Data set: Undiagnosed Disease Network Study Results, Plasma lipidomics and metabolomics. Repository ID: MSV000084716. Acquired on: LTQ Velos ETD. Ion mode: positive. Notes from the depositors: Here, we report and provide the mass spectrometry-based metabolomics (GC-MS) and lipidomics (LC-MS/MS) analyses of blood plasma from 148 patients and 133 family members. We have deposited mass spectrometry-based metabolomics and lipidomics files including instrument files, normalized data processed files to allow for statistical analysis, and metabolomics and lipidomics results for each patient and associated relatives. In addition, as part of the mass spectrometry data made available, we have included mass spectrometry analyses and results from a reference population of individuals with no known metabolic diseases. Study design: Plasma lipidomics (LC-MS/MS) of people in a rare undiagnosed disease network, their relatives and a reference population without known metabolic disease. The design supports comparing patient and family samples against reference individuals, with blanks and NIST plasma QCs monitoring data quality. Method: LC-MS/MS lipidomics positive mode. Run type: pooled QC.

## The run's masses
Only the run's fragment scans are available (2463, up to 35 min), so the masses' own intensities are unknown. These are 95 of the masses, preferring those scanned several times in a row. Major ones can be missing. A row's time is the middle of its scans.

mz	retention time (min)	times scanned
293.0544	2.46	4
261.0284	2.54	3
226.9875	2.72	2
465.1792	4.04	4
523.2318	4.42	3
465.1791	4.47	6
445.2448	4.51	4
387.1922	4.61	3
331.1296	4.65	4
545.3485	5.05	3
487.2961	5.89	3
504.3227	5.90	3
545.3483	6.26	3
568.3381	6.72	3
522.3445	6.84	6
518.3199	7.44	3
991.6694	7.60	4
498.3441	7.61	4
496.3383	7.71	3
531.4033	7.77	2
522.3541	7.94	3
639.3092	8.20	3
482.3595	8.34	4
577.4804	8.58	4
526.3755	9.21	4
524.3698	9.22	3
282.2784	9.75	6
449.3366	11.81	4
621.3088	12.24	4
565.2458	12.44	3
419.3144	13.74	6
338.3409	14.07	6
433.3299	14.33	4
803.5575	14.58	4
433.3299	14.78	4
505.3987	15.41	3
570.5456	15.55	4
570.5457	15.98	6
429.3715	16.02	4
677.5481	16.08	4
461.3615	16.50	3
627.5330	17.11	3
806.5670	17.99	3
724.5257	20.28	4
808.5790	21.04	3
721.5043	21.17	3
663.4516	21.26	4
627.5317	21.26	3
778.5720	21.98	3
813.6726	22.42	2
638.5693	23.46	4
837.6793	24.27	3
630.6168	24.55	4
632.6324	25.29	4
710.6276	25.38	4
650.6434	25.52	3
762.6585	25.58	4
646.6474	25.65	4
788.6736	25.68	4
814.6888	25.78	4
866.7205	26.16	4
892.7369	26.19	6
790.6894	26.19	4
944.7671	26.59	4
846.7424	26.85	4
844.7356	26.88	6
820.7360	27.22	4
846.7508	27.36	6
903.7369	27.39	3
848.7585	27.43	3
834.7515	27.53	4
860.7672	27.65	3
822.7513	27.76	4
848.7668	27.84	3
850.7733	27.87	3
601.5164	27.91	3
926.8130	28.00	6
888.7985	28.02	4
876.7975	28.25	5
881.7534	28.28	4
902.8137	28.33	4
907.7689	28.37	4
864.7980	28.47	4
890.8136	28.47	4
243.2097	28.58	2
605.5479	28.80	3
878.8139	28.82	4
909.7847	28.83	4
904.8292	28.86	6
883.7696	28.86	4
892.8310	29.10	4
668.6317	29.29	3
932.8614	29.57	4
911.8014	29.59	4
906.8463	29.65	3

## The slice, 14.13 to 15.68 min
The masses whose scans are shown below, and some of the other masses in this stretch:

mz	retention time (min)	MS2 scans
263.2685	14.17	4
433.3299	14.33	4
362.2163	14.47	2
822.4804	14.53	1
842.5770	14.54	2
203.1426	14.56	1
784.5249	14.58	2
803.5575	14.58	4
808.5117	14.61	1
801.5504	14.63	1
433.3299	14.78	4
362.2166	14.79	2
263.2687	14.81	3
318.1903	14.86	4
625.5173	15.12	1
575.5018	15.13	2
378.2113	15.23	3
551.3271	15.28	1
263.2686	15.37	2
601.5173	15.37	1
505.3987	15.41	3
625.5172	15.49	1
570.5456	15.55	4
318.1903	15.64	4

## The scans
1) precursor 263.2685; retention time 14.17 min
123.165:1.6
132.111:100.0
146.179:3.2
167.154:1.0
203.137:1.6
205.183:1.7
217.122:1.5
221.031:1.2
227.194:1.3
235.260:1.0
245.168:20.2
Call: Tentative composition C14H35N2O2+. This scan alone may not settle the call. Some main peaks are unassigned, so the spectrum may be mixed.

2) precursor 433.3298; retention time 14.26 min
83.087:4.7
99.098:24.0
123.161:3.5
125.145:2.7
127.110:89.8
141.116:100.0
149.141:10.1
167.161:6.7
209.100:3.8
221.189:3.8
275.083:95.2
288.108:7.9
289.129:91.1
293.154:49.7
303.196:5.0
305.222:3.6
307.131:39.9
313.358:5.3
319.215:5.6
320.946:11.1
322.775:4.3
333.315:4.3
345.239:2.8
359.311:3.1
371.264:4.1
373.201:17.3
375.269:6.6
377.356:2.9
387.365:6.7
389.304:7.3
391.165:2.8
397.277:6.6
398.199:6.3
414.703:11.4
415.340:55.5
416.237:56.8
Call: Tentative composition C27H45O4+. This scan alone may not settle the call. Some main peaks are unassigned, so the spectrum may be mixed.

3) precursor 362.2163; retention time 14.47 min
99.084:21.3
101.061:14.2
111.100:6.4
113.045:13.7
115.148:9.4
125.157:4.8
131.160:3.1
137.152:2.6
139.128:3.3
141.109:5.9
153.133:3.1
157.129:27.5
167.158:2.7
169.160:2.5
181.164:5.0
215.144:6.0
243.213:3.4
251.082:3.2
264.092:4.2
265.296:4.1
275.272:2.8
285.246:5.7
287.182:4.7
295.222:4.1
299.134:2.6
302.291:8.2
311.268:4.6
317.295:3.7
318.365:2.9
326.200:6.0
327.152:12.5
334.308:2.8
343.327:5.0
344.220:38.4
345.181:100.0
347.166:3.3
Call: Composition C17H32NO7+; not identified further. This scan alone may not settle the call.

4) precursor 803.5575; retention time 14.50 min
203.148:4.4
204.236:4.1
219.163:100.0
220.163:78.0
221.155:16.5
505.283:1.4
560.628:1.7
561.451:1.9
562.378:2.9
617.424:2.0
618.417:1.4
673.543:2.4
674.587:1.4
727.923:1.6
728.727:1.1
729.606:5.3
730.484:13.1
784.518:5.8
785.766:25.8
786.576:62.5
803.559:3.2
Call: Tentative composition C48H73N4O6+. What was isolated is the M+2 isotope of that ion.

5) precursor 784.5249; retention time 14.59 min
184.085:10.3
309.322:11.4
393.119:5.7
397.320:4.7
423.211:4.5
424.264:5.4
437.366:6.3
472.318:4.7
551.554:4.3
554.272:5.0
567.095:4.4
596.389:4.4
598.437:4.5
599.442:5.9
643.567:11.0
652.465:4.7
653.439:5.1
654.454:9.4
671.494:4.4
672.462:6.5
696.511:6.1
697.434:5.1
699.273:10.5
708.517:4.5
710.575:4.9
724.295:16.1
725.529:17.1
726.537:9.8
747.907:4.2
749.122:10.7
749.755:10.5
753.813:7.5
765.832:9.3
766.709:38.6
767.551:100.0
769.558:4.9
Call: Tentative composition C46H75NO7P+. This scan alone may not settle the call. Some main peaks are unassigned, so the spectrum may be mixed.

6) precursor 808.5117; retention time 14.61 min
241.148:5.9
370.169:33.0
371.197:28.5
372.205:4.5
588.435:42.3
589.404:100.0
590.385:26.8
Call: Tentative composition C48H69N3NaO6+. What was isolated is the M+2 isotope of that ion. (p = 0.68)

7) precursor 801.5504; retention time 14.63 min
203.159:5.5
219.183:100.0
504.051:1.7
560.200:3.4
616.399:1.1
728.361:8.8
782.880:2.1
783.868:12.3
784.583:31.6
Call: [M+NH4]+ of C48H69N3O6; a weak lead is Irganox 3114, CC(C)(C)c1cc(Cn2c(=O)n(Cc3cc(C(C)(C)C)c(O)c(C(C)(C)C)c3)c(=O)n(Cc3cc(C(C)(C)C)c(O)c(C(C)(C)C)c3)c2=O)cc(C(C)(C)C)c1O or something close to it. This scan alone may not settle the call. (p = 0.67).
Chance of each structure for C48H69N3O6 [M+NH4]+:
Irganox 3114, CC(C)(C)c1cc(Cn2c(=O)n(Cc3cc(C(C)(C)C)c(O)c(C(C)(C)C)c3)c(=O)n(Cc3cc(C(C)(C)C)c(O)c(C(C)(C)C)c3)c2=O)cc(C(C)(C)C)c1O (28%)
none of these (72%)

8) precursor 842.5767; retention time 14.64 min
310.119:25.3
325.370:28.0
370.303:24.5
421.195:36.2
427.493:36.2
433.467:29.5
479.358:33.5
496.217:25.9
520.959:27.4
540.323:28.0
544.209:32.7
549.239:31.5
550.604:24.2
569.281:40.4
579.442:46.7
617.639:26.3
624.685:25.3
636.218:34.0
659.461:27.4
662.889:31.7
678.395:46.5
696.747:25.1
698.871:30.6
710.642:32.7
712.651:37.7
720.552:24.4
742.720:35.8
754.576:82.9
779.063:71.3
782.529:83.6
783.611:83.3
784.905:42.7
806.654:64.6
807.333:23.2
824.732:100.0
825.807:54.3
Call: Tentative composition C50H76N5O6+. Another ion of the same compound would help confirm this.

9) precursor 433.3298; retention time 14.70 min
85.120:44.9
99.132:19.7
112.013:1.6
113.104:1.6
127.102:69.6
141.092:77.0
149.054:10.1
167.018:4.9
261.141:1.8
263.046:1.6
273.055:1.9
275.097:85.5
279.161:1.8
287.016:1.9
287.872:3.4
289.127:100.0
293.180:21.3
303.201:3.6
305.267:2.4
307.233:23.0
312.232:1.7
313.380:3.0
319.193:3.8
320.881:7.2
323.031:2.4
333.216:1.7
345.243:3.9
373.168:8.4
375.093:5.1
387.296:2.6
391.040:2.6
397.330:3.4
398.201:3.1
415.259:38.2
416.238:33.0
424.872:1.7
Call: Tentative composition C27H45O4+. This scan alone may not settle the call. Some main peaks are unassigned, so the spectrum may be mixed.

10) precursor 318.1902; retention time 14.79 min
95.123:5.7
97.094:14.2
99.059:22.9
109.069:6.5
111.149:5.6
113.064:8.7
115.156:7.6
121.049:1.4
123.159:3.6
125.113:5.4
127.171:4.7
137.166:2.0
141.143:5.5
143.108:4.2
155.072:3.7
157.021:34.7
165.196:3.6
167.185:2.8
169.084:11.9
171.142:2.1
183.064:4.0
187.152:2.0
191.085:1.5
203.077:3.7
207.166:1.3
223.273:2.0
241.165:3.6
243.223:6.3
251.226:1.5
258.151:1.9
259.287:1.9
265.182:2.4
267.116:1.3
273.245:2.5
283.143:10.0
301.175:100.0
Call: Composition C15H28NO6+; not identified further. This scan alone may not settle the call. Some main peaks are unassigned, so the spectrum may be mixed.

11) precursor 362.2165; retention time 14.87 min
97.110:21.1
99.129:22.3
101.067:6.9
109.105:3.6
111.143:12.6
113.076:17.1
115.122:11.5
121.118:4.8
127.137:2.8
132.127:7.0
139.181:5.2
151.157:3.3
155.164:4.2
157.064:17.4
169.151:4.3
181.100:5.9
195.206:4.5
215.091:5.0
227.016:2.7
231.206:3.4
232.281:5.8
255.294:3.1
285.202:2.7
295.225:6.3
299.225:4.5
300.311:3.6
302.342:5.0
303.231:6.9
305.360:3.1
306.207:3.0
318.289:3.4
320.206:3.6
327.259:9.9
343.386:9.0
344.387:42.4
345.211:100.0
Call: Composition C17H32NO7+; not identified further. This scan alone may not settle the call.

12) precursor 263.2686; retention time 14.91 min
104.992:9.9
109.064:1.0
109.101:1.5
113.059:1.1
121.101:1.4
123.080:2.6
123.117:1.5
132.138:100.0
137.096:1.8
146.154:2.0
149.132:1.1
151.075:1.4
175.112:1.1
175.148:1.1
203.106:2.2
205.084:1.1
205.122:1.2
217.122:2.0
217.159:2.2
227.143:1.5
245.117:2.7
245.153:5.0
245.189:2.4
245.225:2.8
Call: Tentative composition C14H35N2O2+. (p = 0.74).
Peak formulas, by exact mass:
132.138: C7H18NO+

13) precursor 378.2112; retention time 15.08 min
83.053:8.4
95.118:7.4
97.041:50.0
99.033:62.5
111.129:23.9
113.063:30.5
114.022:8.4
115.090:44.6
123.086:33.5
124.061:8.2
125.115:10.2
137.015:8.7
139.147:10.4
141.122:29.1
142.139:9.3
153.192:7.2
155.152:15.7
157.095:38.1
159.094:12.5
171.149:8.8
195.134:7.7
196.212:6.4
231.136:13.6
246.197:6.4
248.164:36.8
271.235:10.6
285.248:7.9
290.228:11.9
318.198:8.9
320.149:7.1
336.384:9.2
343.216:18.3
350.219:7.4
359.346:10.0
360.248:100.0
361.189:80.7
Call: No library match. No confident formula. Fragments with one fitting formula: 171.149 C9H19N2O+, 139.147 C10H19+.

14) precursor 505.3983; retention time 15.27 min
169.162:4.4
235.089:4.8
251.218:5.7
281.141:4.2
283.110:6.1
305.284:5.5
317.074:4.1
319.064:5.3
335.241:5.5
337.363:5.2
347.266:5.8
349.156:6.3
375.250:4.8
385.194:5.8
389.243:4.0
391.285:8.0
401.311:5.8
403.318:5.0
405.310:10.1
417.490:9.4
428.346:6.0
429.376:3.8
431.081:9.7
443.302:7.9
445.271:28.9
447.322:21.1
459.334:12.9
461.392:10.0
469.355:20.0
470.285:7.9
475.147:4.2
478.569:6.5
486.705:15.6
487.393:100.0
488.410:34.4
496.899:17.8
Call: Tentative composition C30H53N2O4+.

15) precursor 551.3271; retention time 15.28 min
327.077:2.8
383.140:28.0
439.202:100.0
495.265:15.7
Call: [M+H]+ of C34H47O4P; best candidate, uncertain: bis(2,4-ditert-butylphenyl) phenyl phosphate, CC(C)(C)c1ccc(OP(=O)(Oc2ccccc2)Oc2ccc(C(C)(C)C)cc2C(C)(C)C)c(C(C)(C)C)c1. (p = 0.55). Class: Organic phosphoric acids and derivatives.
Chance of each structure for C34H47O4P [M+H]+:
bis(2,4-ditert-butylphenyl) phenyl phosphate, CC(C)(C)c1ccc(OP(=O)(Oc2ccccc2)Oc2ccc(C(C)(C)C)cc2C(C)(C)C)c(C(C)(C)C)c1 (55%)
none of these (45%)
Peak formulas, by exact mass:
383.140: C22H24O4P+
439.202: C26H32O4P+
495.265: C30H40O4P+ (loss of C4H8)

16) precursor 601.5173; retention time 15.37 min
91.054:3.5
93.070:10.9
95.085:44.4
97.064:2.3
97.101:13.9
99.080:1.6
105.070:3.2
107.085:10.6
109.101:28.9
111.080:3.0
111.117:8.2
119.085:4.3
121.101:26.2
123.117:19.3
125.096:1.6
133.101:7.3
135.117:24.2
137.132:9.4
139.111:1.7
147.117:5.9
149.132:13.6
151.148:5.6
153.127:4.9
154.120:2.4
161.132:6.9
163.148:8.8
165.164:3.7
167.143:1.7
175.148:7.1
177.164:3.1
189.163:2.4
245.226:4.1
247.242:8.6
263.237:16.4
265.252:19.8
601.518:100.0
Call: Ion C39H69O4+, likely [M+H-H2O]+ of C39H70O5; structure open. (p = 0.84).
Peak formulas, by exact mass:
91.054: C7H7+
93.070: C7H9+
95.085: C7H11+
97.064: C6H9O+
97.101: C7H13+
105.070: C8H9+
107.085: C8H11+
109.101: C8H13+
111.080: C7H11O+
111.117: C8H15+
119.085: C9H11+
121.101: C9H13+
123.117: C9H15+
133.101: C10H13+
135.117: C10H15+
137.132: C10H17+
147.117: C11H15+
149.132: C11H17+
151.148: C11H19+
153.127: C10H17O+
161.132: C12H17+
163.148: C12H19+
165.164: C12H21+
175.148: C13H19+
177.164: C13H21+
189.163: C14H21+
245.226: C18H29+
247.242: C18H31+
263.237: C18H31O+
265.252: C18H33O+
601.518: C39H69O4+ precursor

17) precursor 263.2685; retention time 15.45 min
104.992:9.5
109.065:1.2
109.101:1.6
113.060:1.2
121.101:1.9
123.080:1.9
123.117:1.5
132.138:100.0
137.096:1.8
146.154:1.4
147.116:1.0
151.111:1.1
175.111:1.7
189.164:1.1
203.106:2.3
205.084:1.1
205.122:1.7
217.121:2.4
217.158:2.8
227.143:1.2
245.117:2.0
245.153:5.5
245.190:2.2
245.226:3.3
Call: Tentative composition C14H35N2O2+. (p = 0.74).
Peak formulas, by exact mass:
132.138: C7H18NO+

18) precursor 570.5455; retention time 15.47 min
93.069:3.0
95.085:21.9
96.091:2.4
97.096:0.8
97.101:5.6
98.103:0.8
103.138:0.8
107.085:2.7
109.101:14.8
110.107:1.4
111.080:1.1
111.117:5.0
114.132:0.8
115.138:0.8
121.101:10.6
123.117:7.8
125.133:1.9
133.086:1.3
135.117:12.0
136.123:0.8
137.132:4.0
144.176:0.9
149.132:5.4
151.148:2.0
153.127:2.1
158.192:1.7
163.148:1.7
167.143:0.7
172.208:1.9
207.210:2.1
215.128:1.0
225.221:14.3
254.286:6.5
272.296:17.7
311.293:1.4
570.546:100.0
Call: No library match. No confident formula. Fragments with one fitting formula: 163.148 C12H19+, 153.127 C10H17O+, 151.148 C11H19+, 149.132 C11H17+, 137.132 C10H17+, 135.117 C10H15+, 133.086 C6H13O3+, 125.133 C9H17+, 123.117 C9H15+, 121.101 C9H13+, 111.117 C8H15+, 111.080 C7H11O+, 109.101 C8H13+, 107.085 C8H11+, 97.101 C7H13+, 95.085 C7H11+, 93.069 C7H9+.

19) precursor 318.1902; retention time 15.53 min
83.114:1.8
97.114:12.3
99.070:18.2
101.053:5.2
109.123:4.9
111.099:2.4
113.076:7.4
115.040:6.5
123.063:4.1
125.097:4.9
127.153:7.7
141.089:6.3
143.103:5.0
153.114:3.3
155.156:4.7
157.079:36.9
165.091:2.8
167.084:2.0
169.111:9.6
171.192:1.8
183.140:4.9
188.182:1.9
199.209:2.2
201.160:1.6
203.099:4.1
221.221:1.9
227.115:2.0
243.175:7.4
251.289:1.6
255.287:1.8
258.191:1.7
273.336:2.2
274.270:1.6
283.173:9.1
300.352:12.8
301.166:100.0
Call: Tentative composition C15H28NO6+. This scan alone may not settle the call.

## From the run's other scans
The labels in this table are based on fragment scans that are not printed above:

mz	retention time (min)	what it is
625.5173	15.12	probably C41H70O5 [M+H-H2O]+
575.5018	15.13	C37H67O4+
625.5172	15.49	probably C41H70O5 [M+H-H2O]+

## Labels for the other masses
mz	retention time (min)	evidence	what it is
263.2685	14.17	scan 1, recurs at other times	tentatively C14H35N2O2+ (the spectrum may be mixed) (perhaps background, or a peak's tail)
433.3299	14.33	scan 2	tentatively C27H45O4+ (the spectrum may be mixed)
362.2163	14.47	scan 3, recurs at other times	probably C17H32NO7+ (perhaps background, or a peak's tail)
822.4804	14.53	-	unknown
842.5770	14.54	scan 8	tentatively C50H76N5O6+
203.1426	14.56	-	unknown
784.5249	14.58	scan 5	tentatively C46H75NO7P+ (the spectrum may be mixed)
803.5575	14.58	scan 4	perhaps an isotope peak of C48H73N4O6+
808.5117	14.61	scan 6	perhaps an isotope peak of C48H69N3NaO6+
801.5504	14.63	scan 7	tentatively Irganox 3114 or an isomer, C48H69N3O6 [M+NH4]+, usually a lab contaminant
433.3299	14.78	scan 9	tentatively C27H45O4+ (the spectrum may be mixed)
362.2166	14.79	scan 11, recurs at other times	probably C17H32NO7+ (perhaps background, or a peak's tail)
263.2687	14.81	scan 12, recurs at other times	tentatively C14H35N2O2+ (perhaps background, or a peak's tail)
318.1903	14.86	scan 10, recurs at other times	probably C15H28NO6+ (the spectrum may be mixed) (perhaps background, or a peak's tail)
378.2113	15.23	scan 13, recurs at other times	unknown (perhaps background, or a peak's tail)
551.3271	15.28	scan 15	tentatively bis(2,4-ditert-butylphenyl) phenyl phosphate, C34H47O4P [M+H]+, usually a lab contaminant
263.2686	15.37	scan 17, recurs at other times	tentatively C14H35N2O2+ (perhaps background, or a peak's tail)
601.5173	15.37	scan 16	probably C39H70O5 [M+H-H2O]+
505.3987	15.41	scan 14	tentatively C30H53N2O4+
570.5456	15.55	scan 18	unknown
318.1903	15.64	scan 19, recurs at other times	tentatively C15H28NO6+ (perhaps background, or a peak's tail)